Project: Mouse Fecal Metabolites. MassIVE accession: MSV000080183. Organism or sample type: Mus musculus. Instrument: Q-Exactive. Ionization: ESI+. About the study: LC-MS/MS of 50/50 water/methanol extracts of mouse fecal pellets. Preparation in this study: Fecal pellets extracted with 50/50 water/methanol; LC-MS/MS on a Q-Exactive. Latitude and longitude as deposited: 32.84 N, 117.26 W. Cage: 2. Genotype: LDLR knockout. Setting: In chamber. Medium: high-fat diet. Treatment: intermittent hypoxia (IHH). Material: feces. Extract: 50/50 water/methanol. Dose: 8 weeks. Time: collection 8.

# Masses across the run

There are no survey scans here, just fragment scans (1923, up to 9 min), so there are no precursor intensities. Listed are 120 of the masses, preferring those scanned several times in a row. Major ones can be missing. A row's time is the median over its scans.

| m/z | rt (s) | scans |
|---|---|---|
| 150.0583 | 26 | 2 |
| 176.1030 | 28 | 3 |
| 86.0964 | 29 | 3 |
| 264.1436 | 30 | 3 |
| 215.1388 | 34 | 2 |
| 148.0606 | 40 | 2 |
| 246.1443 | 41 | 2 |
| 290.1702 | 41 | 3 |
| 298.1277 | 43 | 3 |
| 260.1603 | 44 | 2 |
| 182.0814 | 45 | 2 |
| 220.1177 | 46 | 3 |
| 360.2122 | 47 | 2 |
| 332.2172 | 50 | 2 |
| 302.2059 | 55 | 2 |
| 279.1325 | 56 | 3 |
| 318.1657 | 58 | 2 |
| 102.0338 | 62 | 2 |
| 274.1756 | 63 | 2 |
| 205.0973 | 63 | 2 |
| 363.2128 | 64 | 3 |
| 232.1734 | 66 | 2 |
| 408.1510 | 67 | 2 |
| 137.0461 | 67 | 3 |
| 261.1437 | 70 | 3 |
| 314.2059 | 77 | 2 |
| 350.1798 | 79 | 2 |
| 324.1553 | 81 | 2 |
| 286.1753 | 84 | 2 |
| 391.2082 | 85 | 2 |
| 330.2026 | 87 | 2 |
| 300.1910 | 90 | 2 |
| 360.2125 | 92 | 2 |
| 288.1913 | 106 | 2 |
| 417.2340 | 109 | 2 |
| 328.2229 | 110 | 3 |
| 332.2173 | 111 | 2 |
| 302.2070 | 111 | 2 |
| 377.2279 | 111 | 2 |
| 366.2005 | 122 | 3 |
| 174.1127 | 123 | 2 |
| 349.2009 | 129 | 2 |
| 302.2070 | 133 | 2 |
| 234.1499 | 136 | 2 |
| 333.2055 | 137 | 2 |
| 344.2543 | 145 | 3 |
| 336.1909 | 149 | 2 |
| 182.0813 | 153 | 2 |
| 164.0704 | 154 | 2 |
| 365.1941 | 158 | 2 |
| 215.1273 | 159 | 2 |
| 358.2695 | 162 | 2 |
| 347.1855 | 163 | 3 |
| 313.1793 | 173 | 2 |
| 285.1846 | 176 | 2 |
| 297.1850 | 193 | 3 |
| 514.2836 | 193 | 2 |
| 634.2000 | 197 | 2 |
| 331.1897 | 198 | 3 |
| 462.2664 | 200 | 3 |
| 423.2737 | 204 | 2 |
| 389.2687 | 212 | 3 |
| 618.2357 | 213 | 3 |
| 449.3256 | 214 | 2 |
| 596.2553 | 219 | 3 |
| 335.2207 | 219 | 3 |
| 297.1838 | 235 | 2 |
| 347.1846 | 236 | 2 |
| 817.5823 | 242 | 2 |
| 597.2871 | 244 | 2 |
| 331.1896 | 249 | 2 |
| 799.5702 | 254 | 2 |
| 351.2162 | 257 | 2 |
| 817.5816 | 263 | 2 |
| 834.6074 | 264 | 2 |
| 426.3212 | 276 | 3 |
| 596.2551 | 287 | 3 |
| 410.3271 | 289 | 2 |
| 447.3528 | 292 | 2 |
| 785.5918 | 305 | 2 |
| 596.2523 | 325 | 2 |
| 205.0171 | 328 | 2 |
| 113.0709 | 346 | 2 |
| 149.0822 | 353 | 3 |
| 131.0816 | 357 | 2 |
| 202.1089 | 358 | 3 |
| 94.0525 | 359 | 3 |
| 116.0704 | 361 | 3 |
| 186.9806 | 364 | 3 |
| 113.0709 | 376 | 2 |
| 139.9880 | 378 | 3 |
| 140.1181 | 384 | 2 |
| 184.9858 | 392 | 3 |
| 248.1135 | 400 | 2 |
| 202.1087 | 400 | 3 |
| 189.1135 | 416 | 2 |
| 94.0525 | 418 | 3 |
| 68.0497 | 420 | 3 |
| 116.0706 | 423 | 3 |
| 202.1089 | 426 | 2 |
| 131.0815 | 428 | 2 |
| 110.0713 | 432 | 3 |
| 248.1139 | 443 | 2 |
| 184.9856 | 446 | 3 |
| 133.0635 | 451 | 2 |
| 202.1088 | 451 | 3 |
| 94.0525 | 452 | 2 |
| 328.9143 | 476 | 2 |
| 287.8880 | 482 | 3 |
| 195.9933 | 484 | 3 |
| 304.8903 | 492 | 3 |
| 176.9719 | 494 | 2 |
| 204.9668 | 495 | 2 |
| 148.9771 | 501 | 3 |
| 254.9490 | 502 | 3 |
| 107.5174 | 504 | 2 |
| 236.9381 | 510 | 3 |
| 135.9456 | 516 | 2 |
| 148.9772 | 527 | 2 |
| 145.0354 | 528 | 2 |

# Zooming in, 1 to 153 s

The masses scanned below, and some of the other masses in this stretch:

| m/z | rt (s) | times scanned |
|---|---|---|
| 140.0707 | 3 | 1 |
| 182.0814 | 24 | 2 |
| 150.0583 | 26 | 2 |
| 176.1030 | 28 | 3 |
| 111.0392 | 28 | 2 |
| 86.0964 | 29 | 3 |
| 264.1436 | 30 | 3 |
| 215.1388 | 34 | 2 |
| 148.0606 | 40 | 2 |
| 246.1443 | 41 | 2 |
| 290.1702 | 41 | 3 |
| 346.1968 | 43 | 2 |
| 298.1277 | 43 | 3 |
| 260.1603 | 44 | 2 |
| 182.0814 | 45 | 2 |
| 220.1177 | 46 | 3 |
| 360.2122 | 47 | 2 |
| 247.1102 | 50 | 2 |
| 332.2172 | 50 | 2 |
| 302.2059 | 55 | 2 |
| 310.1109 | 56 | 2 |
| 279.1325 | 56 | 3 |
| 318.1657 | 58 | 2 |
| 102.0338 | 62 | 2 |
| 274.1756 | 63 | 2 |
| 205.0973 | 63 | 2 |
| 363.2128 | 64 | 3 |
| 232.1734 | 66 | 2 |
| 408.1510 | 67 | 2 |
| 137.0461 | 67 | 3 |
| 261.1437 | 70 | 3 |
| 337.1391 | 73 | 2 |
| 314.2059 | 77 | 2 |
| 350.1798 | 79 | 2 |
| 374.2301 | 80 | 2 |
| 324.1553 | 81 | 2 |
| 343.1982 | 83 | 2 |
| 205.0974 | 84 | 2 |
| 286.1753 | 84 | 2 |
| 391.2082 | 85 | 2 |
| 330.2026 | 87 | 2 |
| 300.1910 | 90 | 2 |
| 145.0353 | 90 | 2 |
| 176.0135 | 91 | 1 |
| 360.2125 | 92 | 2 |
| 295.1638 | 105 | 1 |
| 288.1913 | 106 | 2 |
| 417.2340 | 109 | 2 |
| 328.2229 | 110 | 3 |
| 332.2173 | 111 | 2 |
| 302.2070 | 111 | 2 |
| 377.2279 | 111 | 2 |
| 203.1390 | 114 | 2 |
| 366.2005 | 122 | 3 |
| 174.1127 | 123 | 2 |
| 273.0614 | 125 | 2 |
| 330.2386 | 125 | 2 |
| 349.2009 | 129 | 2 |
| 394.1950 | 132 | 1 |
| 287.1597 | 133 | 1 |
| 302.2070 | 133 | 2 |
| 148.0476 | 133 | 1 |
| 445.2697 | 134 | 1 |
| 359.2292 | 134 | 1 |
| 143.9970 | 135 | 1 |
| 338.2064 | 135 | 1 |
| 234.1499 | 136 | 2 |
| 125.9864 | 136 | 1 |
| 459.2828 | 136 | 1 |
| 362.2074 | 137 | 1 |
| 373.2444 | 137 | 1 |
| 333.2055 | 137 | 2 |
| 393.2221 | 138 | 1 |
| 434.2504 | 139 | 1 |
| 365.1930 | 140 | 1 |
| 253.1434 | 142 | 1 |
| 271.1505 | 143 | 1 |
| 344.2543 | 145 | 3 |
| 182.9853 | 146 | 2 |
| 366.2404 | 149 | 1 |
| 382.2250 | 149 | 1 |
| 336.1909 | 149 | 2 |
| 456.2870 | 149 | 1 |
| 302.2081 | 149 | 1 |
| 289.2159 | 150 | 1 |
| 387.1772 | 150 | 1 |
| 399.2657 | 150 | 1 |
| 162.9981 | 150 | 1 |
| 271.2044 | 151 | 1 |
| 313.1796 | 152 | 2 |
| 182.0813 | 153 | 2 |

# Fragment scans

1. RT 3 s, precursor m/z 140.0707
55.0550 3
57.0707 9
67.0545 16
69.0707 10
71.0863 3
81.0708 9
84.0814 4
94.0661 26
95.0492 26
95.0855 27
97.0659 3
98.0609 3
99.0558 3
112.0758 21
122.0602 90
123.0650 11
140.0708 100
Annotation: Ion formula C7H10NO2+; adduct and structure open.
Fragment ions:
  140.0708 C7H10NO2+ precursor
  122.0602 C7H8NO+ (H2O lost)
  112.0758 C6H10NO+ (CO lost)
  95.0492 C6H7O+ (CH3NO lost)
  94.0661 C6H8N+ (CH2O2 lost)
  84.0814 C5H10N+ (C2O2 lost)
  81.0708 C6H9+ (CHNO2 lost)
  69.0707 C5H9+ (C2HNO2 lost)
  67.0545 C5H7+ (C2H3NO2 lost)
  57.0707 C4H9+ (C3HNO2 lost)

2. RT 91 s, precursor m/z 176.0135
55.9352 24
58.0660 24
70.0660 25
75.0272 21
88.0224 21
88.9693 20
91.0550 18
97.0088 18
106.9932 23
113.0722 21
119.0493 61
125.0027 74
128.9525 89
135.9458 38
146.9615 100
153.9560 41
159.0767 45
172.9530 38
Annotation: Reads as metal adduct ion.

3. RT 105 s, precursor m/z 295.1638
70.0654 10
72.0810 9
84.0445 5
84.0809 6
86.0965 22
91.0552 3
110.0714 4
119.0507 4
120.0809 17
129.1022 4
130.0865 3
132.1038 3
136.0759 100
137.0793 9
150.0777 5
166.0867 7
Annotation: [M+H]+ of C15H22N2O4: H-Tyr-Ile-OH, CCC(C)C(NC(=O)C(N)Cc1ccc(O)cc1)C(=O)O, or an isomer much like it. Likely class: Carboxylic acids and derivatives.
Ranked candidates for C15H22N2O4 [M+H]+:
  H-Tyr-Ile-OH, CCC(C)C(NC(=O)C(N)Cc1ccc(O)cc1)C(=O)O, p=16%
  H-Tyr-Leu-OH, CC(C)CC(NC(=O)C(N)Cc1ccc(O)cc1)C(=O)O, p=9%
  other, p=75%
Fragment ions:
  166.0867 C9H12NO2+ (C6H11NO2 lost)
  136.0759 C8H10NO+ (C7H13NO3 lost)
  120.0809 C8H10N+ (C7H13NO4 lost)
  86.0965 C5H12N+
  84.0809 C5H10N+
  84.0445 C4H6NO+
  72.0810 C4H10N+
  70.0654 C4H8N+

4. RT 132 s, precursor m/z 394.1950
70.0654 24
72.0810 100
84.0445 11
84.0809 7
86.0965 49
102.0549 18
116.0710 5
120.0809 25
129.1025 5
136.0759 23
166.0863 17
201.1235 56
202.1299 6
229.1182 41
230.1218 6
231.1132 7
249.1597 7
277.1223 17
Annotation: [M+H]+ of C19H27N3O6; a weak lead is Val-Glu-Phe, CC(C)C(N)C(=O)NC(CCC(=O)O)C(=O)NC(Cc1ccccc1)C(=O)O or something close to it.
Fragment ions:
  277.1223 C17H15N3O+•
  249.1597 C14H21N2O2+ (C5H7NO4 lost)
  231.1132 C13H15N2O2+ (C6H13NO4 lost)
  229.1182 C10H17N2O4+ (C9H11NO2 lost)
  201.1235 C9H17N2O3+ (C10H11NO3 lost)
  166.0863 C9H12NO2+
  136.0759 C8H10NO+
  129.1025 C6H13N2O+
  120.0809 C8H10N+
  116.0710 C5H10NO2+
  102.0549 C4H8NO2+
  86.0965 C5H12N+
  84.0809 C5H10N+
  84.0445 C4H6NO+
  72.0810 C4H10N+
  70.0654 C4H8N+

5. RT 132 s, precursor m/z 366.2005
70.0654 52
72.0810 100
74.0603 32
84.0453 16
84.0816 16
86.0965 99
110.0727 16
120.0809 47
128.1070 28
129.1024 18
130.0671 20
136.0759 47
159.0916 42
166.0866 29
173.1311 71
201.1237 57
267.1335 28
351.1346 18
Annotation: [M+H]+ of C18H27N3O5; a weak lead is Ser-Ile-Phe, CCC(C)C(NC(=O)C(N)CO)C(=O)NC(Cc1ccccc1)C(=O)O or something close to it. Likely class: Polypeptides.
Fragment ions:
  267.1335 C13H19N2O4+ (C5H9NO lost)
  201.1237 C9H17N2O3+ (C9H11NO2 lost)
  166.0866 C9H12NO2+
  159.0916 C10H11N2+
  136.0759 C8H10NO+
  129.1024 C6H13N2O+
  128.1070 C7H14NO+
  120.0809 C8H10N+
  86.0965 C5H12N+
  84.0816 C5H10N+
  84.0453 C4H6NO+
  74.0603 C3H8NO+
  72.0810 C4H10N+
  70.0654 C4H8N+

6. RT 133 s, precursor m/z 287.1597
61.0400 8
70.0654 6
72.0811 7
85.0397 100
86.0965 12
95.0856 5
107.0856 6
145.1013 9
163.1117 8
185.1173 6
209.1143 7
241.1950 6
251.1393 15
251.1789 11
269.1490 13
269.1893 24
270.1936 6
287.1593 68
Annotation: Best ion formula, uncertain: C13H23N2O5+.
Fragment ions:
  287.1593 C13H23N2O5+ precursor
  269.1490 C13H21N2O4+ (H2O lost)
  251.1393 C13H19N2O3+ (2 H2O lost)
  209.1143 C7H17N2O5+ (C6H6 lost)
  185.1173 C10H17O3+ (C3H6N2O2 lost)
  163.1117 C11H15O+ (C2H8N2O4 lost)
  145.1013 C11H13+
  107.0856 C8H11+ (C5H12N2O5 lost)
  95.0856 C7H11+ (C6H12N2O5 lost)
  86.0965 C5H12N+
  85.0397 C3H5N2O+
  72.0811 C4H10N+
  70.0654 C4H8N+

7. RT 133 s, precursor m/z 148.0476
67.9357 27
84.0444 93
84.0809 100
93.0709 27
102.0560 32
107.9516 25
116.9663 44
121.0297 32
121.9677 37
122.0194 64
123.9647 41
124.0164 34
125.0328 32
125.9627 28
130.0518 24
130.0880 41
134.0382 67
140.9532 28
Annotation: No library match. No formula scored well. Fragments with one fitting formula: 102.0560 C4H8NO2+, 84.0444 C4H6NO+. Possible markers: 84.0444 (glutamate or glutamine fragment).

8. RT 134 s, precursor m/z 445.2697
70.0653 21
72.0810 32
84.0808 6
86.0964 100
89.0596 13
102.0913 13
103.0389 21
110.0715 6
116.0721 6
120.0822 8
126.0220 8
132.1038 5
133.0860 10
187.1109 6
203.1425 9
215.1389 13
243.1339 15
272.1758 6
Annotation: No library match. Formula candidates: C25H37N2O5+, score 0.25. Fragments with one fitting formula: 103.0389 C4H7O3+, 89.0596 C4H9O2+, 86.0964 C5H12N+, 84.0808 C5H10N+, 72.0810 C4H10N+, 70.0653 C4H8N+. Possible markers: 86.0964 (leucine or isoleucine immonium), 70.0653 (proline immonium).

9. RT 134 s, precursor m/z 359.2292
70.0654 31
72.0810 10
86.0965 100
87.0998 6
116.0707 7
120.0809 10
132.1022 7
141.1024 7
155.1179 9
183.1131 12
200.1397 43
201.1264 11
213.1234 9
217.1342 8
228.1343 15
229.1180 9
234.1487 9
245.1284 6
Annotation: [M+H]+ of C16H30N4O5; a weak lead is Leu-Asn-Ile, CCC(C)C(NC(=O)C(CC(N)=O)NC(=O)C(N)CC(C)C)C(=O)O or something close to it.
Ranked candidates for C16H30N4O5 [M+H]+:
  Leu-Asn-Ile, CCC(C)C(NC(=O)C(CC(N)=O)NC(=O)C(N)CC(C)C)C(=O)O, p=17%
  Ile-Asn-Ile, CCC(C)C(N)C(=O)NC(CC(N)=O)C(=O)NC(C(=O)O)C(C)CC, p=12%
  Ile-Asn-Leu, CCC(C)C(N)C(=O)NC(CC(N)=O)C(=O)NC(CC(C)C)C(=O)O, p=7%
  Leu-Asn-Leu, CC(C)CC(N)C(=O)NC(CC(N)=O)C(=O)NC(CC(C)C)C(=O)O, p=6%
  other, p=58%
Fragment ions:
  245.1284 C14H17N2O2+
  234.1487 C14H20NO2+
  229.1180 C10H17N2O4+ (C6H14N2O lost)
  228.1343 C10H18N3O3+ (C6H13NO2 lost)
  217.1342 C13H17N2O+
  213.1234 C10H17N2O3+ (C6H14N2O2 lost)
  201.1264 C14H17O+
  200.1397 C9H18N3O2+ (C7H13NO3 lost)
  183.1131 C9H15N2O2+ (C7H16N2O3 lost)
  155.1179 C8H15N2O+
  141.1024 C7H13N2O+
  132.1022 C6H14NO2+
  120.0809 C8H10N+
  116.0707 C5H10NO2+
  86.0965 C5H12N+
  72.0810 C4H10N+
  70.0654 C4H8N+

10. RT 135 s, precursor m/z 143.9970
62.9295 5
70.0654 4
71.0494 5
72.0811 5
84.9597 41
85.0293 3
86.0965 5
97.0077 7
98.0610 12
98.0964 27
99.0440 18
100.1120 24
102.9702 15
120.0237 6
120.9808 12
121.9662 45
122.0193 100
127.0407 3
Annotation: Reads as inorganic or metal-containing ion. A better scan would help confirm this.

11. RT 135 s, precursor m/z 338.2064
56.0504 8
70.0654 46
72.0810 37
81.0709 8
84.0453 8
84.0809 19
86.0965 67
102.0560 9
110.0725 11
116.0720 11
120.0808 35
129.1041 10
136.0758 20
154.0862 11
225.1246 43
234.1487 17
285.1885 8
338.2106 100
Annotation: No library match. Formula candidates: C17H28N3O4+, score 0.37. Fragments with one fitting formula: 120.0808 C8H10N+, 102.0560 C4H8NO2+, 86.0965 C5H12N+, 84.0809 C5H10N+, 84.0453 C4H6NO+, 81.0709 C6H9+, 72.0810 C4H10N+, 70.0654 C4H8N+, 56.0504 C3H6N+. Possible markers: 120.0808 (phenylalanine immonium), 86.0965 (leucine or isoleucine immonium), 84.0809 (lysine or pipecolate immonium).

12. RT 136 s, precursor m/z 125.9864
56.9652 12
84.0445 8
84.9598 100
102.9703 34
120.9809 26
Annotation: Probably not a sample metabolite as such: calcium adduct ion, CaC3H4NO2+.

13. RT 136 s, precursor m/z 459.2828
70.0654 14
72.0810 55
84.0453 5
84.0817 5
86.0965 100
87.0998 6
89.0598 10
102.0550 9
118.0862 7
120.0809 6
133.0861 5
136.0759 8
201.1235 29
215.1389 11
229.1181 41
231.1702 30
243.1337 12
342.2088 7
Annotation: Best ion formula, uncertain: C21H39N4O7+.
Fragment ions:
  243.1337 C11H19N2O4+
  231.1702 C11H23N2O3+
  229.1181 C10H17N2O4+
  215.1389 C10H19N2O3+
  201.1235 C9H17N2O3+
  136.0759 C8H10NO+
  133.0861 C6H13O3+
  120.0809 C8H10N+
  118.0862 C5H12NO2+
  102.0550 C4H8NO2+
  89.0598 C4H9O2+
  86.0965 C5H12N+
  84.0817 C5H10N+
  84.0453 C4H6NO+
  72.0810 C4H10N+
  70.0654 C4H8N+

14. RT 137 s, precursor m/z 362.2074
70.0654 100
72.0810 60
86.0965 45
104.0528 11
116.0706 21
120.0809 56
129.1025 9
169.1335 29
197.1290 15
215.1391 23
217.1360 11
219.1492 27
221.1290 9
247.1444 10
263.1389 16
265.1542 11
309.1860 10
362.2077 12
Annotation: Ion C19H28N3O4+, likely [M+H]+ of C19H27N3O4; structure open.
Ranked candidates for C19H27N3O4 [M+H]+:
  Pro-Phe-Val, CC(C)C(NC(=O)C(Cc1ccccc1)NC(=O)C1CCCN1)C(=O)O, p=9%
  Phe-Pro-Val, CC(C)C(NC(=O)C1CCCN1C(=O)C(N)Cc1ccccc1)C(=O)O, p=3%
  other, p=88%
Fragment ions:
  362.2077 C19H28N3O4+ precursor
  265.1542 C14H21N2O3+ (C5H7NO lost)
  263.1389 C14H19N2O3+ (C5H9NO lost)
  247.1444 C14H19N2O2+ (C5H9NO2 lost)
  221.1290 C12H17N2O2+ (C7H11NO2 lost)
  219.1492 C13H19N2O+ (C6H9NO3 lost)
  215.1391 C10H19N2O3+ (C9H9NO lost)
  197.1290 C10H17N2O2+ (C9H11NO2 lost)
  169.1335 C9H17N2O+ (C10H11NO3 lost)
  129.1025 C6H13N2O+
  120.0809 C8H10N+
  116.0706 C5H10NO2+
  86.0965 C5H12N+
  72.0810 C4H10N+
  70.0654 C4H8N+

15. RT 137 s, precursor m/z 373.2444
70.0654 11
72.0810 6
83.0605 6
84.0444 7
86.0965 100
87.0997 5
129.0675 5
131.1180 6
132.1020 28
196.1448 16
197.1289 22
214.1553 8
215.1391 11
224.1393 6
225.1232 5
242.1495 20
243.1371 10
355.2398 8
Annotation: [M+H]+ of C17H32N4O5; a weak lead is Gln-Leu-Ile, CCC(C)C(NC(=O)C(CC(C)C)NC(=O)C(N)CCC(N)=O)C(=O)O or something close to it.
Fragment ions:
  242.1495 C11H20N3O3+ (C6H13NO2 lost)
  225.1232 C11H17N2O3+ (C6H16N2O2 lost)
  224.1393 C11H18N3O2+ (C6H15NO3 lost)
  215.1391 C10H19N2O3+ (C7H14N2O2 lost)
  214.1553 C10H20N3O2+ (C7H13NO3 lost)
  197.1289 C10H17N2O2+ (C7H16N2O3 lost)
  196.1448 C10H18N3O+ (C7H15NO4 lost)
  132.1020 C6H14NO2+
  131.1180 C6H15N2O+
  86.0965 C5H12N+
  84.0444 C4H6NO+
  83.0605 C4H7N2+
  72.0810 C4H10N+
  70.0654 C4H8N+

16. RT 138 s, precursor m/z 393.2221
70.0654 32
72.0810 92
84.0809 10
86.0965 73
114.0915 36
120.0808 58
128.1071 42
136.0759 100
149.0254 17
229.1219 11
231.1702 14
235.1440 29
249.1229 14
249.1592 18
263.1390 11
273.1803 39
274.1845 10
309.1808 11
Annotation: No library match. No formula scored well. Mass differences fit C6H10O5 to 231.1702. Fragments with one fitting formula: 120.0808 C8H10N+, 86.0965 C5H12N+, 84.0809 C5H10N+, 72.0810 C4H10N+, 70.0654 C4H8N+. Possible markers: 120.0808 (phenylalanine immonium), 86.0965 (leucine or isoleucine immonium), 70.0654 (proline immonium).

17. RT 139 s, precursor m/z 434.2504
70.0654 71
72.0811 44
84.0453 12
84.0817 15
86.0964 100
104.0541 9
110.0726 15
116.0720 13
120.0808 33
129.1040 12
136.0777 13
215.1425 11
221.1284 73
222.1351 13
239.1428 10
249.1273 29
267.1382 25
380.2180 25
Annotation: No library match. No formula scored well. Mass differences fit 3 H2O to 380.2180. Fragments with one fitting formula: 120.0808 C8H10N+, 86.0964 C5H12N+, 84.0817 C5H10N+, 84.0453 C4H6NO+, 72.0811 C4H10N+, 70.0654 C4H8N+. Possible markers: 120.0808 (phenylalanine immonium), 86.0964 (leucine or isoleucine immonium), 84.0817 (lysine or pipecolate immonium).

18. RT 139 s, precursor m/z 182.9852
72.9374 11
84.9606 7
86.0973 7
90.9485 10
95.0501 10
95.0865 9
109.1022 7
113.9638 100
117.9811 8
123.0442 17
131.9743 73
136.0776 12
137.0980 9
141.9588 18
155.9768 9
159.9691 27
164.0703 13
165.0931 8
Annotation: Reads as inorganic or metal-containing ion.

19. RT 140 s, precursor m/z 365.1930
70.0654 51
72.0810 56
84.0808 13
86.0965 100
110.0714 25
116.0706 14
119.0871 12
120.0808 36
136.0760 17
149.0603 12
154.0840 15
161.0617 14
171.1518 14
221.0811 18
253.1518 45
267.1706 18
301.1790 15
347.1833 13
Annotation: Best ion formula, uncertain: C15H29N2O8+. The call may need more than this one scan.
Fragment ions:
  347.1833 C15H27N2O7+ (H2O lost)
  267.1706 C14H23N2O3+
  221.0811 C12H13O4+
  149.0603 C9H9O2+
  136.0760 C8H10NO+
  120.0808 C8H10N+
  116.0706 C5H10NO2+
  86.0965 C5H12N+
  84.0808 C5H10N+
  72.0810 C4H10N+
  70.0654 C4H8N+

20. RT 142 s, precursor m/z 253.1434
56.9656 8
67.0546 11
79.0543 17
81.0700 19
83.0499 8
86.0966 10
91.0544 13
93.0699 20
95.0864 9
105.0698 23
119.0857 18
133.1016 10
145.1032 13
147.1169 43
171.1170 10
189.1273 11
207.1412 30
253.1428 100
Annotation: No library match. No formula scored well. Mass differences fit CH2O2 + H2O to 189.1273. Fragments with one fitting formula: 147.1169 C11H15+, 133.1016 C10H13+, 119.0857 C9H11+, 105.0698 C8H9+, 95.0864 C7H11+, 93.0699 C7H9+, 91.0544 C7H7+, 86.0966 C5H12N+, 83.0499 C5H7O+, 81.0700 C6H9+, 79.0543 C6H7+, 67.0546 C5H7+. Possible markers: 91.0544 (benzyl or tropylium), 86.0966 (leucine or isoleucine immonium).

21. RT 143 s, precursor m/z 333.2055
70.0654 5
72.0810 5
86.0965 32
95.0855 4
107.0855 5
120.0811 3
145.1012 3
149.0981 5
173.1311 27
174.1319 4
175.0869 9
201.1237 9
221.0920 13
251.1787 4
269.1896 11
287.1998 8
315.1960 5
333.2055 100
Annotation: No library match. No formula scored well. Mass differences fit H2O to 315.1960, CH2O2 to 287.1998, CH2O2 + H2O to 269.1896. Fragments with one fitting formula: 145.1012 C11H13+, 120.0811 C8H10N+, 107.0855 C8H11+, 95.0855 C7H11+, 86.0965 C5H12N+, 72.0810 C4H10N+, 70.0654 C4H8N+. Possible markers: 86.0965 (leucine or isoleucine immonium), 70.0654 (proline immonium).

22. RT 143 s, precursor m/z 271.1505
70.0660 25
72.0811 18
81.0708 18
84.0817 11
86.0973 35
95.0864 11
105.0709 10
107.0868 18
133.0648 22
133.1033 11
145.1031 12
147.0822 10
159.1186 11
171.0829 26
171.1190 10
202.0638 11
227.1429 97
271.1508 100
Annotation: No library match. No formula scored well. Fragments with one fitting formula: 105.0709 C8H9+, 95.0864 C7H11+, 84.0817 C5H10N+, 81.0708 C6H9+, 72.0811 C4H10N+, 70.0660 C4H8N+. Possible markers: 70.0660 (proline immonium).

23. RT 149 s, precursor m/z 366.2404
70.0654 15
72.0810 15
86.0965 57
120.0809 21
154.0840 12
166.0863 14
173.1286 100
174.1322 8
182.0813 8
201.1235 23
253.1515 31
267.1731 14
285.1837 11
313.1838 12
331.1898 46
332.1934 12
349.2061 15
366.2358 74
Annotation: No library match. No formula scored well. Fragments with one fitting formula: 120.0809 C8H10N+, 86.0965 C5H12N+, 72.0810 C4H10N+, 70.0654 C4H8N+. Possible markers: 120.0809 (phenylalanine immonium), 86.0965 (leucine or isoleucine immonium), 70.0654 (proline immonium).

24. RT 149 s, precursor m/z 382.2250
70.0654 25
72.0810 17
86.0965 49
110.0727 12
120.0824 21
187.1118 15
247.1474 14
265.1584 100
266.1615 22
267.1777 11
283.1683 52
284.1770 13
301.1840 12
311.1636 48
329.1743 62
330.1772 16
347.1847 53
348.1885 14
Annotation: Ion formula C20H32NO6+; adduct and structure open.
Fragment ions:
  347.1847 C20H27O5+ (H2O + NH3 lost)
  329.1743 C20H25O4+ (2 H2O + NH3 lost)
  311.1636 C20H23O3+
  284.1770 C19H24O2+•
  283.1683 C19H23O2+
  265.1584 C19H21O+
  247.1474 C19H19+
  187.1118 C13H15O+ (C7H17NO5 lost)

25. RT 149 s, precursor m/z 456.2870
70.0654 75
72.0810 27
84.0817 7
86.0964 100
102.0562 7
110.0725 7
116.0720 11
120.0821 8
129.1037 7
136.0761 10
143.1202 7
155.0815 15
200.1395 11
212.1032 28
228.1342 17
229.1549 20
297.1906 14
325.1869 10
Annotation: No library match. No formula scored well. Fragments with one fitting formula: 102.0562 C4H8NO2+, 86.0964 C5H12N+, 84.0817 C5H10N+, 72.0810 C4H10N+, 70.0654 C4H8N+. Possible markers: 86.0964 (leucine or isoleucine immonium), 70.0654 (proline immonium).

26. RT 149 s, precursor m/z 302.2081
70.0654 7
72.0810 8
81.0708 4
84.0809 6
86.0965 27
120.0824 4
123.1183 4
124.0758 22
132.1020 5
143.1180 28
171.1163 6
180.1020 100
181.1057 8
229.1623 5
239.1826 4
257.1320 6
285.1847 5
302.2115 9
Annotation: Best ion formula, uncertain: C19H28NO2+.
Fragment ions:
  302.2115 C19H28NO2+ precursor
  285.1847 C19H25O2+ (NH3 lost)
  180.1020 C10H14NO2+ (C9H14 lost)
  171.1163 C13H15+ (C6H13NO2 lost)
  132.1020 C6H14NO2+ (C13H14 lost)
  124.0758 C7H10NO+ (C12H18O lost)
  86.0965 C5H12N+
  84.0809 C5H10N+
  81.0708 C6H9+
  72.0810 C4H10N+
  70.0654 C4H8N+

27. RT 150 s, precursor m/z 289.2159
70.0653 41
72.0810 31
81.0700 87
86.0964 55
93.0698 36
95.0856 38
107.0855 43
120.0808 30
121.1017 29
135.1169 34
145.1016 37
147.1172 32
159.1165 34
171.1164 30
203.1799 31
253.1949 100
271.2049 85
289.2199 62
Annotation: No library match. No formula scored well. Mass differences fit H2O to 271.2049, 2 H2O to 253.1949. Fragments with one fitting formula: 159.1165 C12H15+, 147.1172 C11H15+, 145.1016 C11H13+, 135.1169 C10H15+, 121.1017 C9H13+, 107.0855 C8H11+, 95.0856 C7H11+, 93.0698 C7H9+, 86.0964 C5H12N+, 81.0700 C6H9+, 72.0810 C4H10N+, 70.0653 C4H8N+. Possible markers: 86.0964 (leucine or isoleucine immonium), 70.0653 (proline immonium).

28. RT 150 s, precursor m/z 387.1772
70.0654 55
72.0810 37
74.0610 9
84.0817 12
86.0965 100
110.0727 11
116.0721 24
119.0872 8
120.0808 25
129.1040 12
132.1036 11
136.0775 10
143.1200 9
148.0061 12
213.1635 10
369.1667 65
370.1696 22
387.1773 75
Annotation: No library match. No formula scored well. Mass differences fit H2O to 369.1667. Fragments with one fitting formula: 120.0808 C8H10N+, 86.0965 C5H12N+, 84.0817 C5H10N+, 74.0610 C3H8NO+, 72.0810 C4H10N+, 70.0654 C4H8N+. Possible markers: 120.0808 (phenylalanine immonium), 86.0965 (leucine or isoleucine immonium), 70.0654 (proline immonium).

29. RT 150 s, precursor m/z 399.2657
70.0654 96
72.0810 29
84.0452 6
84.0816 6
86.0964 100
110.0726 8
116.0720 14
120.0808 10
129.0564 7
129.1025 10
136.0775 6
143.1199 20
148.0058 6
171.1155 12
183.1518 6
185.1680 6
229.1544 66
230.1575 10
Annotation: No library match. No formula scored well. Fragments with one fitting formula: 120.0808 C8H10N+, 86.0964 C5H12N+, 84.0816 C5H10N+, 84.0452 C4H6NO+, 72.0810 C4H10N+, 70.0654 C4H8N+. Possible markers: 86.0964 (leucine or isoleucine immonium), 70.0654 (proline immonium).

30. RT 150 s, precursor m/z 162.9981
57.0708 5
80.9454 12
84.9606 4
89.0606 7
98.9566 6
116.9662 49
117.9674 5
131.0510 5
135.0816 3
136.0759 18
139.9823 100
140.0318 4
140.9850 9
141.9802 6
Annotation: Reads as inorganic or metal-containing ion.

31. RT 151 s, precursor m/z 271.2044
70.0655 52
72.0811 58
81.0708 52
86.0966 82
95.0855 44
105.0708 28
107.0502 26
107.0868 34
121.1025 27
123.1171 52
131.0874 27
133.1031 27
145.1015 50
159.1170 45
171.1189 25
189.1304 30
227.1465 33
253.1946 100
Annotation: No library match. No formula scored well. Mass differences fit H2O to 253.1946. Fragments with one fitting formula: 159.1170 C12H15+, 145.1015 C11H13+, 123.1171 C9H15+, 107.0868 C8H11+, 107.0502 C7H7O+, 105.0708 C8H9+, 95.0855 C7H11+, 81.0708 C6H9+, 70.0655 C4H8N+. Possible markers: 70.0655 (proline immonium).

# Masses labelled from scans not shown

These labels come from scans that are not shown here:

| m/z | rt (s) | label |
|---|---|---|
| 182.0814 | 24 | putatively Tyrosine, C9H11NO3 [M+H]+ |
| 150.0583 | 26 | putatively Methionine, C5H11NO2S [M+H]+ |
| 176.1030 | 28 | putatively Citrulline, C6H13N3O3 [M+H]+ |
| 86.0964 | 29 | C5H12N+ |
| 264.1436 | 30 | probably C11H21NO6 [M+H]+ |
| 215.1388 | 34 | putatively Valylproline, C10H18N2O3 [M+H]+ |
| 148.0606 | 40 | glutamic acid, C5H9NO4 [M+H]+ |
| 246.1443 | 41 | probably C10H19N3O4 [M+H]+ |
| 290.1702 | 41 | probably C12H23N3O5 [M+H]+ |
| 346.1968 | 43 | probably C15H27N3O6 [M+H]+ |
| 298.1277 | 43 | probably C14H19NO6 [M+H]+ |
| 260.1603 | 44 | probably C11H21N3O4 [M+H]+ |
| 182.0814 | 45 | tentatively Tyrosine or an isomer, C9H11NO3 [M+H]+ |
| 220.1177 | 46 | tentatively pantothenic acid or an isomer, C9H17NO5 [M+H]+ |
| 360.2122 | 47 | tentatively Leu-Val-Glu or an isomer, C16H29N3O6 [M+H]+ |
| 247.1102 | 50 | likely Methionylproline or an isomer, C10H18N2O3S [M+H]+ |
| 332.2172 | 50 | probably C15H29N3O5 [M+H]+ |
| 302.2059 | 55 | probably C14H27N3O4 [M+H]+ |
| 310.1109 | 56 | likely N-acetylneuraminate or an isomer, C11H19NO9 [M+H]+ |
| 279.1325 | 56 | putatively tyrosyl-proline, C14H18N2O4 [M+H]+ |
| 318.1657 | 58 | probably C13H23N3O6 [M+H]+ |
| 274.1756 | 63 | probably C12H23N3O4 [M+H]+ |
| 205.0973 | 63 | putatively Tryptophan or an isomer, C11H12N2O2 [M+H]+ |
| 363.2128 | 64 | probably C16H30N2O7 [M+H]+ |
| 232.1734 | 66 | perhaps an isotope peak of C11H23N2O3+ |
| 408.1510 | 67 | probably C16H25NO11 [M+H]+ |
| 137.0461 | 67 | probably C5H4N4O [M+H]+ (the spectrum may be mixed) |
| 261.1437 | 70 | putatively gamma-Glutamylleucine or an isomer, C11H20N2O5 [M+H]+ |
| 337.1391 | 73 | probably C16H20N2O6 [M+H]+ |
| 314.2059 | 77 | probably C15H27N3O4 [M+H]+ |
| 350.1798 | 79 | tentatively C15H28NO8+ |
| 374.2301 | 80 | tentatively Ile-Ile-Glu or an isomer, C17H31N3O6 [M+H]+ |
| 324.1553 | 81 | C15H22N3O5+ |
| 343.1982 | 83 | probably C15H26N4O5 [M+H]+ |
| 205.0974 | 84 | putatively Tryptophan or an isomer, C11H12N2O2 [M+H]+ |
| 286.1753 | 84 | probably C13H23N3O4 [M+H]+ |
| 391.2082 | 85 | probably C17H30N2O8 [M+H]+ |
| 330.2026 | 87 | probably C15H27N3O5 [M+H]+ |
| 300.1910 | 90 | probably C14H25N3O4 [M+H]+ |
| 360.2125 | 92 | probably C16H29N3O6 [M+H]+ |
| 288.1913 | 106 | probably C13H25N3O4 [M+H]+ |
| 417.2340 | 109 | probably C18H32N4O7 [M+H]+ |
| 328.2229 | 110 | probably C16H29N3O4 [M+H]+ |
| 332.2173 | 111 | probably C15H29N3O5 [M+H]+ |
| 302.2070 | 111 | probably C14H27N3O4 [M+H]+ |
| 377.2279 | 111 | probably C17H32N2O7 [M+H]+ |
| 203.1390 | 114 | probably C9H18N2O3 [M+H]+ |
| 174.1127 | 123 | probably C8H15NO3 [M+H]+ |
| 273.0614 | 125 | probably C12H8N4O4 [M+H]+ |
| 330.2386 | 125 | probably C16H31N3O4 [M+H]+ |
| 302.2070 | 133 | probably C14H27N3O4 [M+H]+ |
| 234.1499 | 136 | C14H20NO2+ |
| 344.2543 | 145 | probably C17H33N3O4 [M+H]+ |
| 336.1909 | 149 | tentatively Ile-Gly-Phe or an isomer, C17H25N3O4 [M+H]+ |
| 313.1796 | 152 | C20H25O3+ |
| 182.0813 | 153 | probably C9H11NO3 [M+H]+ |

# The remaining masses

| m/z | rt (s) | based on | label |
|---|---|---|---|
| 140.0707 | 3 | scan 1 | C7H10NO2+ |
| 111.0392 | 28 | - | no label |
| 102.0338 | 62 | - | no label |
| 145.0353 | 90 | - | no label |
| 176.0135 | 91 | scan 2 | probably a metal adduct ion |
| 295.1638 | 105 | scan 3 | H-Tyr-Ile-OH or an isomer, C15H22N2O4 [M+H]+ |
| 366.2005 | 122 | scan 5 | tentatively Ser-Ile-Phe or an isomer, C18H27N3O5 [M+H]+ |
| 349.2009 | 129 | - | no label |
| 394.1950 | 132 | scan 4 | tentatively Val-Glu-Phe or an isomer, C19H27N3O6 [M+H]+ |
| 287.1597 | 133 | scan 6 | tentatively C13H23N2O5+ |
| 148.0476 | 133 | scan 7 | no label |
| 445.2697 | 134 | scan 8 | no label |
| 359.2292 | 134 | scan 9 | tentatively Leu-Asn-Ile or an isomer, C16H30N4O5 [M+H]+ |
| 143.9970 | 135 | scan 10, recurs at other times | probably an inorganic or metal-containing ion (perhaps background, or a peak's tail) |
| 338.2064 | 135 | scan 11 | no label |
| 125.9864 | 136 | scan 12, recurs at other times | probably a calcium adduct ion (perhaps background, or a peak's tail) |
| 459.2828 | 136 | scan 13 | tentatively C21H39N4O7+ |
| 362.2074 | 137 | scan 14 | probably C19H27N3O4 [M+H]+ |
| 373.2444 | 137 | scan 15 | tentatively Gln-Leu-Ile or an isomer, C17H32N4O5 [M+H]+ |
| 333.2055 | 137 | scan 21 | no label |
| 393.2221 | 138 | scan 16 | no label |
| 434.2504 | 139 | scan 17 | no label |
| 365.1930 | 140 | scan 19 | tentatively C15H29N2O8+ |
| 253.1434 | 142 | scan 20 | no label |
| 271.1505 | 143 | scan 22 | no label |
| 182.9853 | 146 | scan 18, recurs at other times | probably an inorganic or metal-containing ion (perhaps background, or a peak's tail) |
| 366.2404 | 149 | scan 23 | no label |
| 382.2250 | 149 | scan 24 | C20H32NO6+ |
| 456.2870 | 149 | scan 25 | no label |
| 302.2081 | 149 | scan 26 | tentatively C19H28NO2+ |
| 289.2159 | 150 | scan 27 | no label |
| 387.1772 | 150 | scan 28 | no label |
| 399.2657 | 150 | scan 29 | no label |
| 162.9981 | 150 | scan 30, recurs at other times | probably an inorganic or metal-containing ion (perhaps background, or a peak's tail) |
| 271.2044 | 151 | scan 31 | no label |